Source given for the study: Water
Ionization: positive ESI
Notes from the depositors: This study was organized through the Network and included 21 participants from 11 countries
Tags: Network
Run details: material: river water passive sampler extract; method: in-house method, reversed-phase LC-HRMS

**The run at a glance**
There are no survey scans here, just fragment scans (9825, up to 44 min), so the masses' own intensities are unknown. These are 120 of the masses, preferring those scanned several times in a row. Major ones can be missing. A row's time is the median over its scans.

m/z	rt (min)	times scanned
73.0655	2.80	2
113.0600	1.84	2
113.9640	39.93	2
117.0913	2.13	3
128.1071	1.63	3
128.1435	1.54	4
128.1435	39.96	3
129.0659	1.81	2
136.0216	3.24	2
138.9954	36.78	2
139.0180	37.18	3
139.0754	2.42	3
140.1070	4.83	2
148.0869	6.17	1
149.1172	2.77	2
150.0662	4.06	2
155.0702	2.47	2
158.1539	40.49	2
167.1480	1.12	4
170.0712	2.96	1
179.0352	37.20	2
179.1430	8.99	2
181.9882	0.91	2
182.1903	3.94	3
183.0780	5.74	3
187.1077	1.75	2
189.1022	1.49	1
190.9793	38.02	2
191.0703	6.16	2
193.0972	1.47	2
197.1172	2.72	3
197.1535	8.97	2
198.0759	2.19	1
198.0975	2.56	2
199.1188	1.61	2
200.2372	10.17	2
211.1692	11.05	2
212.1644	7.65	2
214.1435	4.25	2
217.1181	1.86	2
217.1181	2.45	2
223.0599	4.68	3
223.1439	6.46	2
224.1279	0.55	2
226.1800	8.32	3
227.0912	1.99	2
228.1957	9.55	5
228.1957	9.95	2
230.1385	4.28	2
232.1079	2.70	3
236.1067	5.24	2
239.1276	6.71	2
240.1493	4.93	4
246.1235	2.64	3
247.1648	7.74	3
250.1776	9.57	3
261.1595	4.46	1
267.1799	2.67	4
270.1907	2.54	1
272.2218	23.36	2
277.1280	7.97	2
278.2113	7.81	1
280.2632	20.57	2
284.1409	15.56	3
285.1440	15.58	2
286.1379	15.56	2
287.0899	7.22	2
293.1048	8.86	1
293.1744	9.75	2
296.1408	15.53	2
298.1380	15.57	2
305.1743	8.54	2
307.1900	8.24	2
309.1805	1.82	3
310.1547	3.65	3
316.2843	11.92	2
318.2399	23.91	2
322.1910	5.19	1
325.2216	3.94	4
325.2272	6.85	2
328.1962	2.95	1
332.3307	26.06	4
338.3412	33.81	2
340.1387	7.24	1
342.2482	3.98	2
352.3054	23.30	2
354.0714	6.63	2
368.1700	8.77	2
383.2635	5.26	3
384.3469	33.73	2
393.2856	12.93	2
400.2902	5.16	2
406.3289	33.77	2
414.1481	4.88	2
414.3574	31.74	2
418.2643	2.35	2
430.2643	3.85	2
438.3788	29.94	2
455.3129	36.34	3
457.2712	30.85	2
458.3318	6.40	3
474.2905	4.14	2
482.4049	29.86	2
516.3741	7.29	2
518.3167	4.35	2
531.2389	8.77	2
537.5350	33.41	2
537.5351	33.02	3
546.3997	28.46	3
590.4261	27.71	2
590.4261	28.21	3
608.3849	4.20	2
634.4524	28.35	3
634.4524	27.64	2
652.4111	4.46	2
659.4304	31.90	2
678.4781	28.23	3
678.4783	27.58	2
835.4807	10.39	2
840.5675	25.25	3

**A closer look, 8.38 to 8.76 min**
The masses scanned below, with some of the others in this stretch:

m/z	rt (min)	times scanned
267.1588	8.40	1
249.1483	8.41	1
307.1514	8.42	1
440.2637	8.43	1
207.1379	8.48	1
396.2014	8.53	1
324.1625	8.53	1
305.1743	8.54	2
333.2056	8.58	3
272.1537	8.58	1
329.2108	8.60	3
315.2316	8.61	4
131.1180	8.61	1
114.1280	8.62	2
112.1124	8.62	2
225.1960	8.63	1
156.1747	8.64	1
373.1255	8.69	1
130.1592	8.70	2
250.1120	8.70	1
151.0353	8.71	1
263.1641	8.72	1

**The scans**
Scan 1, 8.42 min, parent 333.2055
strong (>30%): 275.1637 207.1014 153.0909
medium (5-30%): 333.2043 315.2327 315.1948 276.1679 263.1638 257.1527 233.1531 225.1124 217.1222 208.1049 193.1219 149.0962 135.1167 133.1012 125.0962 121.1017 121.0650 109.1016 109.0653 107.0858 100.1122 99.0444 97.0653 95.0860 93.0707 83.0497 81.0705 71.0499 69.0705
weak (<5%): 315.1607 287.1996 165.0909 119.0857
[M+H]+ of C20H28O4; a weak lead is Cannabichromanon, CCCCCc1cc(O)c2c(c1)OC(C)(C)C(CCC(C)=O)C2=O or something close to it. Confidence 0.52. Likely class: Benzopyrans.
Candidates for C20H28O4 [M+H]+, with the chance of each:
- Cannabichromanon, CCCCCc1cc(O)c2c(c1)OC(C)(C)C(CCC(C)=O)C2=O, p=0.46
- not listed, p=0.54

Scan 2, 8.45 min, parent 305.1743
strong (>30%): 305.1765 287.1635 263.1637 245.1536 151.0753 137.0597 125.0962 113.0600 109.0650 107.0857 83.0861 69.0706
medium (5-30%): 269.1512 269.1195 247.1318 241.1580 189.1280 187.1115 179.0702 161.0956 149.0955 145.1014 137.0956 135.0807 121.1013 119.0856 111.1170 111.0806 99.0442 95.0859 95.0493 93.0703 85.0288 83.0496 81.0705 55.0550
Assigned ions: 263.1637 C16H23O3+, 137.0597 C8H9O2+, 113.0600 C6H9O2+, 109.0650 C7H9O+. The ion is C18H25O4+. Confidence 1.00.

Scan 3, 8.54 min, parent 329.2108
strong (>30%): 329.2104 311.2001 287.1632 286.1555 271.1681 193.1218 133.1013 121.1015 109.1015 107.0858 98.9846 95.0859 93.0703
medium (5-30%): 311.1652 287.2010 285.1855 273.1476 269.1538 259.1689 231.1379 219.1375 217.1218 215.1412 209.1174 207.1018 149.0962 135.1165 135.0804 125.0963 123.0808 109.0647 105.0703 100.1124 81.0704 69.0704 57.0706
Assigned product ions: 311.2001 C21H27O2+, 107.0858 C8H11+. C21H29O3+; most likely C21H28O3 as [M+H]+. No structure assigned. Confidence 0.81.
Candidates for C21H28O3 [M+H]+, with the chance of each:
- CCCCCc1cc(O)c2c(c1)OC(C)(C)C1=C2C(=O)C(C)CC1, p=0.08
- CCCCCc1cc(O)c2c(c1)OC(C)(C)C1=C2CC(C)CC1=O, p=0.08
- not listed, p=0.84

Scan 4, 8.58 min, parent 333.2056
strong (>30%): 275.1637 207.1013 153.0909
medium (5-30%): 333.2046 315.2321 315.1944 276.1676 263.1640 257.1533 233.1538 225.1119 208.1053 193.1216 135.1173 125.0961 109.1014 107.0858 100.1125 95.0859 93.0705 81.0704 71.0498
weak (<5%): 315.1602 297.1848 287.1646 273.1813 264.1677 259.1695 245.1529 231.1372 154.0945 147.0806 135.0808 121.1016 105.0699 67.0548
Fragment formulas: 275.1637 C17H23O3+, 207.1013 C12H15O3+. [M+H]+ of C20H28O4; a weak lead is Cannabichromanon, CCCCCc1cc(O)c2c(c1)OC(C)(C)C(CCC(C)=O)C2=O or something close to it. Confidence 0.52. Likely class: Benzopyrans.
Candidates for C20H28O4 [M+H]+, with the chance of each:
- Cannabichromanon, CCCCCc1cc(O)c2c(c1)OC(C)(C)C(CCC(C)=O)C2=O, p=0.47
- not listed, p=0.53

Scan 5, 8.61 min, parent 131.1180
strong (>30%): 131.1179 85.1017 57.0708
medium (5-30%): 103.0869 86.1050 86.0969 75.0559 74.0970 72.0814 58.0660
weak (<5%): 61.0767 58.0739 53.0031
Fragments: 72.0814 C4H10N+, 57.0708 C4H9+. C6H15N2O+; most likely C6H14N2O as [M+H]+. No structure assigned. Confidence 0.93.
Candidates for C6H14N2O [M+H]+, with the chance of each:
- N-butyl-N-ethylnitrous amide, CCCCN(CC)N=O, p=0.31
- not listed, p=0.69

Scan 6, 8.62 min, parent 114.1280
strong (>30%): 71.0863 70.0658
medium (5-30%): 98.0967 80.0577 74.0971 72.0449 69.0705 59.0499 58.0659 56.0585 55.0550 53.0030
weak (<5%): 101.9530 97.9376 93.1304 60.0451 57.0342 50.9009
Fragments: 71.0863 C5H11+, 70.0658 C4H8N+. Ion formula probably C7H16N+. Confidence 0.67.

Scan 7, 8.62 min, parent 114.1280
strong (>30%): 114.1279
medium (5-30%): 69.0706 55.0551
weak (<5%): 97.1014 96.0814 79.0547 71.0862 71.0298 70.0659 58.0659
C7H16N+; most likely C7H15N as [M+H]+. No structure assigned. Confidence 0.99.
Candidates for C7H15N [M+H]+, with the chance of each:
- Azocane, C1CCCNCCC1, p=0.10
- 2,6-Dimethylpiperidine, CC1CCCC(C)N1, p=0.04
- hept-6-en-1-amine, C=CCCCCCN, p=0.03
- N-ethenyl-3-methylbutan-1-amine, C=CNCCC(C)C, p=0.03
- not listed, p=0.80

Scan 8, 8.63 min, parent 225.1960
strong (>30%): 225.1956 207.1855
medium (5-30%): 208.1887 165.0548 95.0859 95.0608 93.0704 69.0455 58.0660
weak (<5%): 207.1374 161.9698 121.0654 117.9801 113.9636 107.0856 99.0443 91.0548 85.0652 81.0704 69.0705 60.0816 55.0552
Fragment formulas: 207.1855 C13H23N2+, 95.0859 C7H11+, 93.0704 C7H9+, 69.0455 C3H5N2+. C13H25N2O+; most likely C13H24N2O as [M+H]+. No structure assigned. Confidence 0.93.
Candidates for C13H24N2O [M+H]+, with the chance of each:
- 1-(1H-imidazol-2-yl)decan-1-ol, CCCCCCCCCC(O)c1ncc[nH]1, p=0.36
- 1-(1H-imidazol-2-yl)decan-2-ol, CCCCCCCCC(O)Cc1ncc[nH]1, p=0.12
- CCCCCCCCCC(O)c1cnc[nH]1 (in silico), p=0.04
- not listed, p=0.48

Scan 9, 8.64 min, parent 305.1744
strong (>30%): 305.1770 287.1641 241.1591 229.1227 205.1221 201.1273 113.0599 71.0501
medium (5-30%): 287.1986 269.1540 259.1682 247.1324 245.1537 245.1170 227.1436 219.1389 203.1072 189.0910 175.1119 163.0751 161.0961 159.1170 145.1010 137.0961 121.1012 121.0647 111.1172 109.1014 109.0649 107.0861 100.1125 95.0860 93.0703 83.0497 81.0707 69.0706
The ion is C18H25O4+. Confidence 1.00.

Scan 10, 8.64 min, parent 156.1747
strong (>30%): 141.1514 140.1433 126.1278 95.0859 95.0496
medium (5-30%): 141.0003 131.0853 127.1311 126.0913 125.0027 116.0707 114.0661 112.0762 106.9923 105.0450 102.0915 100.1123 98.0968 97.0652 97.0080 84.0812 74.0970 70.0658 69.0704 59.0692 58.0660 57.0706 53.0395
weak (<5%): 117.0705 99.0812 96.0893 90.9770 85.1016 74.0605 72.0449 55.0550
Fragments: 140.1433 C9H18N+, 126.1278 C8H16N+, 58.0660 C3H8N+, 53.0395 C4H5+. The ion is C10H22N+. Confidence 0.98.

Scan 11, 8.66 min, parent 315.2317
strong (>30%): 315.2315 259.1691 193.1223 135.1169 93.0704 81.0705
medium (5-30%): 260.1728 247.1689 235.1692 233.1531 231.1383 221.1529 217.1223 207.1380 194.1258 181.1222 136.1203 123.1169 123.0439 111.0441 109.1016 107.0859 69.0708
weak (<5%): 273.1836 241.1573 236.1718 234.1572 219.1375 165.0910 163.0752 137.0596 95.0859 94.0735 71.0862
Fragment formulas: 193.1223 C12H17O2+, 135.1169 C10H15+, 93.0704 C7H9+. C21H31O2+; most likely C21H30O2 as [M+H]+. No structure assigned. Confidence 0.95.
Candidates for C21H30O2 [M+H]+, with the chance of each:
- delta9-Tetrahydrocannabinol, CCCCCc1cc(O)c2c(c1)OC(C)(C)C1CCC(C)=CC21, p=0.21
- Cannabidiol, C=C(C)C1CCC(C)=CC1c1c(O)cc(CCCCC)cc1O, p=0.19
- Isotetrahydrocannabinol, C=C(C)C1CCC2(C)CC1c1c(O)cc(CCCCC)cc1O2, p=0.04
- C=C(C)C1CCC=C(C)C1c1c(O)cc(CCCCC)cc1O, p=0.04
- CC=CC1CCC(C)=CC1c1c(O)cc(CCCCC)cc1O, p=0.04
- not listed, p=0.48

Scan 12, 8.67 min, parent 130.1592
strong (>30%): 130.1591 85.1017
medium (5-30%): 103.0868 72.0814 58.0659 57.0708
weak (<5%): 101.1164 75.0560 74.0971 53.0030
Fragment formulas: 85.1017 C6H13+, 72.0814 C4H10N+, 58.0659 C3H8N+, 57.0708 C4H9+. The ion is C8H20N+. Confidence 0.97.

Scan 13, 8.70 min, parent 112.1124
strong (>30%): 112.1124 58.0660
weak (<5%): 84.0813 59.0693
Ion formula probably C7H14N+. This spectrum alone may not be enough to confirm it. Confidence 0.71.
Candidates for C7H14N [M]+, with the chance of each:
- 1,1-dimethyl-3,6-dihydro-2H-pyridin-1-ium, C[N+]1(C)CC=CCC1, p=0.26
- not listed, p=0.74

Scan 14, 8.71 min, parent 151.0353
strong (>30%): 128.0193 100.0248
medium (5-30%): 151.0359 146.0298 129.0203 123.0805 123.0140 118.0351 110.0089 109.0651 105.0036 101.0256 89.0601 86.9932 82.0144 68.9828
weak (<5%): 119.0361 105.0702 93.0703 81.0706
Probably not a sample metabolite as such: magnesium adduct ion, MgC5H7N2O2+. Confidence 0.79.

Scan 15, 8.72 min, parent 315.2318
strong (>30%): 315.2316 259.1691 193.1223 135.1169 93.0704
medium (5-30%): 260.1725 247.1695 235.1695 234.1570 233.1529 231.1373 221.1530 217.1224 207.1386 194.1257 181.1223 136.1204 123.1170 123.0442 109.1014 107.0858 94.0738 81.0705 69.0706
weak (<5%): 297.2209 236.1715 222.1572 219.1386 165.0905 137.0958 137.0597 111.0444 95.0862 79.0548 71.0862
Assigned product ions: 193.1223 C12H17O2+, 93.0704 C7H9+. C21H31O2+; most likely C21H30O2 as [M+H]+. No structure assigned. Confidence 0.95.
Candidates for C21H30O2 [M+H]+, with the chance of each:
- delta9-Tetrahydrocannabinol, CCCCCc1cc(O)c2c(c1)OC(C)(C)C1CCC(C)=CC21, p=0.21
- Cannabidiol, C=C(C)C1CCC(C)=CC1c1c(O)cc(CCCCC)cc1O, p=0.19
- Isotetrahydrocannabinol, C=C(C)C1CCC2(C)CC1c1c(O)cc(CCCCC)cc1O2, p=0.04
- C=C(C)C1CCC=C(C)C1c1c(O)cc(CCCCC)cc1O, p=0.04
- CC=CC1CCC(C)=CC1c1c(O)cc(CCCCC)cc1O, p=0.04
- not listed, p=0.48

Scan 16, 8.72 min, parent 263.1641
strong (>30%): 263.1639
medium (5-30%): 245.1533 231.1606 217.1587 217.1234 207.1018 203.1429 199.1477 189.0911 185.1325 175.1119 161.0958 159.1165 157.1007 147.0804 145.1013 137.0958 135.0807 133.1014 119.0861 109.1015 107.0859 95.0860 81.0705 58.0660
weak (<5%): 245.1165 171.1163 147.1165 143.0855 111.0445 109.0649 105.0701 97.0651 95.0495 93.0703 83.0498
The ion is C16H23O3+. May be an in-source fragment. Confidence 1.00.

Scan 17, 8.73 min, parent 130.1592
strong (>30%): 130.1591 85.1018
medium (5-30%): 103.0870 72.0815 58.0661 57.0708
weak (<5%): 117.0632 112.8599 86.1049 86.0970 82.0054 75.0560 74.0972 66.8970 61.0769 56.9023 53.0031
Fragments: 86.0970 C5H12N+, 85.1018 C6H13+, 74.0972 C4H12N+, 72.0815 C4H10N+, 58.0661 C3H8N+, 57.0708 C4H9+. The ion is C8H20N+. Confidence 0.97. Likely class: Organonitrogen compounds.

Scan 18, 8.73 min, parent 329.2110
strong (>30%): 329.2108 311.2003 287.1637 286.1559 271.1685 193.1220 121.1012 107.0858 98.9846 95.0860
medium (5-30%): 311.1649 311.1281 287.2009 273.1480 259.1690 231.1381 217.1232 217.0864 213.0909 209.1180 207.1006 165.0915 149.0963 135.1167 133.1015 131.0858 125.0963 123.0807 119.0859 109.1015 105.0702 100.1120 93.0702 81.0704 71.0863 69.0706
Peaks explained: 287.1637 C18H23O3+, 271.1685 C18H23O2+, 107.0858 C8H11+, 95.0860 C7H11+. C21H29O3+; most likely C21H28O3 as [M+H]+. No structure assigned. Confidence 0.81. Likely class: Benzopyrans.
Candidates for C21H28O3 [M+H]+, with the chance of each:
- CCCCCc1cc(O)c2c(c1)OC(C)(C)C1=C2C(=O)C(C)CC1, p=0.08
- CCCCCc1cc(O)c2c(c1)OC(C)(C)C1=C2CC(C)CC1=O, p=0.08
- not listed, p=0.84

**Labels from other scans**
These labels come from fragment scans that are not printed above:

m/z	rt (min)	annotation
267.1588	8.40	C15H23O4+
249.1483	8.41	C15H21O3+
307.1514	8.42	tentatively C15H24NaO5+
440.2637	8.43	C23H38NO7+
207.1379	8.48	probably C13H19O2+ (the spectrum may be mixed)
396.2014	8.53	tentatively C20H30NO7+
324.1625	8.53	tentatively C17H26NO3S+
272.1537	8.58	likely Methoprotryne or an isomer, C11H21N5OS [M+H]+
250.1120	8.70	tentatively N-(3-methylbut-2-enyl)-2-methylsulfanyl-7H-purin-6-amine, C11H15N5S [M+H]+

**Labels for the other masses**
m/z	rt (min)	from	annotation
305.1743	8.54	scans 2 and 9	C18H25O4+
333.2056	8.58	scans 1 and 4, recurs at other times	tentatively Cannabichromanon or an isomer, C20H28O4 [M+H]+ (perhaps background, or a peak's tail)
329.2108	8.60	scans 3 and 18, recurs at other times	probably C21H28O3 [M+H]+ (perhaps background, or a peak's tail)
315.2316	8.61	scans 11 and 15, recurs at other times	probably C21H30O2 [M+H]+ (perhaps background, or a peak's tail)
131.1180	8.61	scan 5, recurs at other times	probably C6H14N2O [M+H]+ (perhaps background, or a peak's tail)
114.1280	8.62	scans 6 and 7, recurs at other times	probably C7H15N [M+H]+ (perhaps background, or a peak's tail)
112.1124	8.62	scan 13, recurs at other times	tentatively C7H14N+ (perhaps background, or a peak's tail)
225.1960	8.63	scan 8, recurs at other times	probably C13H24N2O [M+H]+ (perhaps background, or a peak's tail)
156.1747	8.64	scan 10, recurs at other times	C10H22N+ (perhaps background, or a peak's tail)
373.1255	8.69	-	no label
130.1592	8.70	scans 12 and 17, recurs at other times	C8H20N+ (perhaps background, or a peak's tail)
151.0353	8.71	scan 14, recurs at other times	probably a magnesium adduct ion (perhaps background, or a peak's tail)
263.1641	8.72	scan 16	C16H23O3+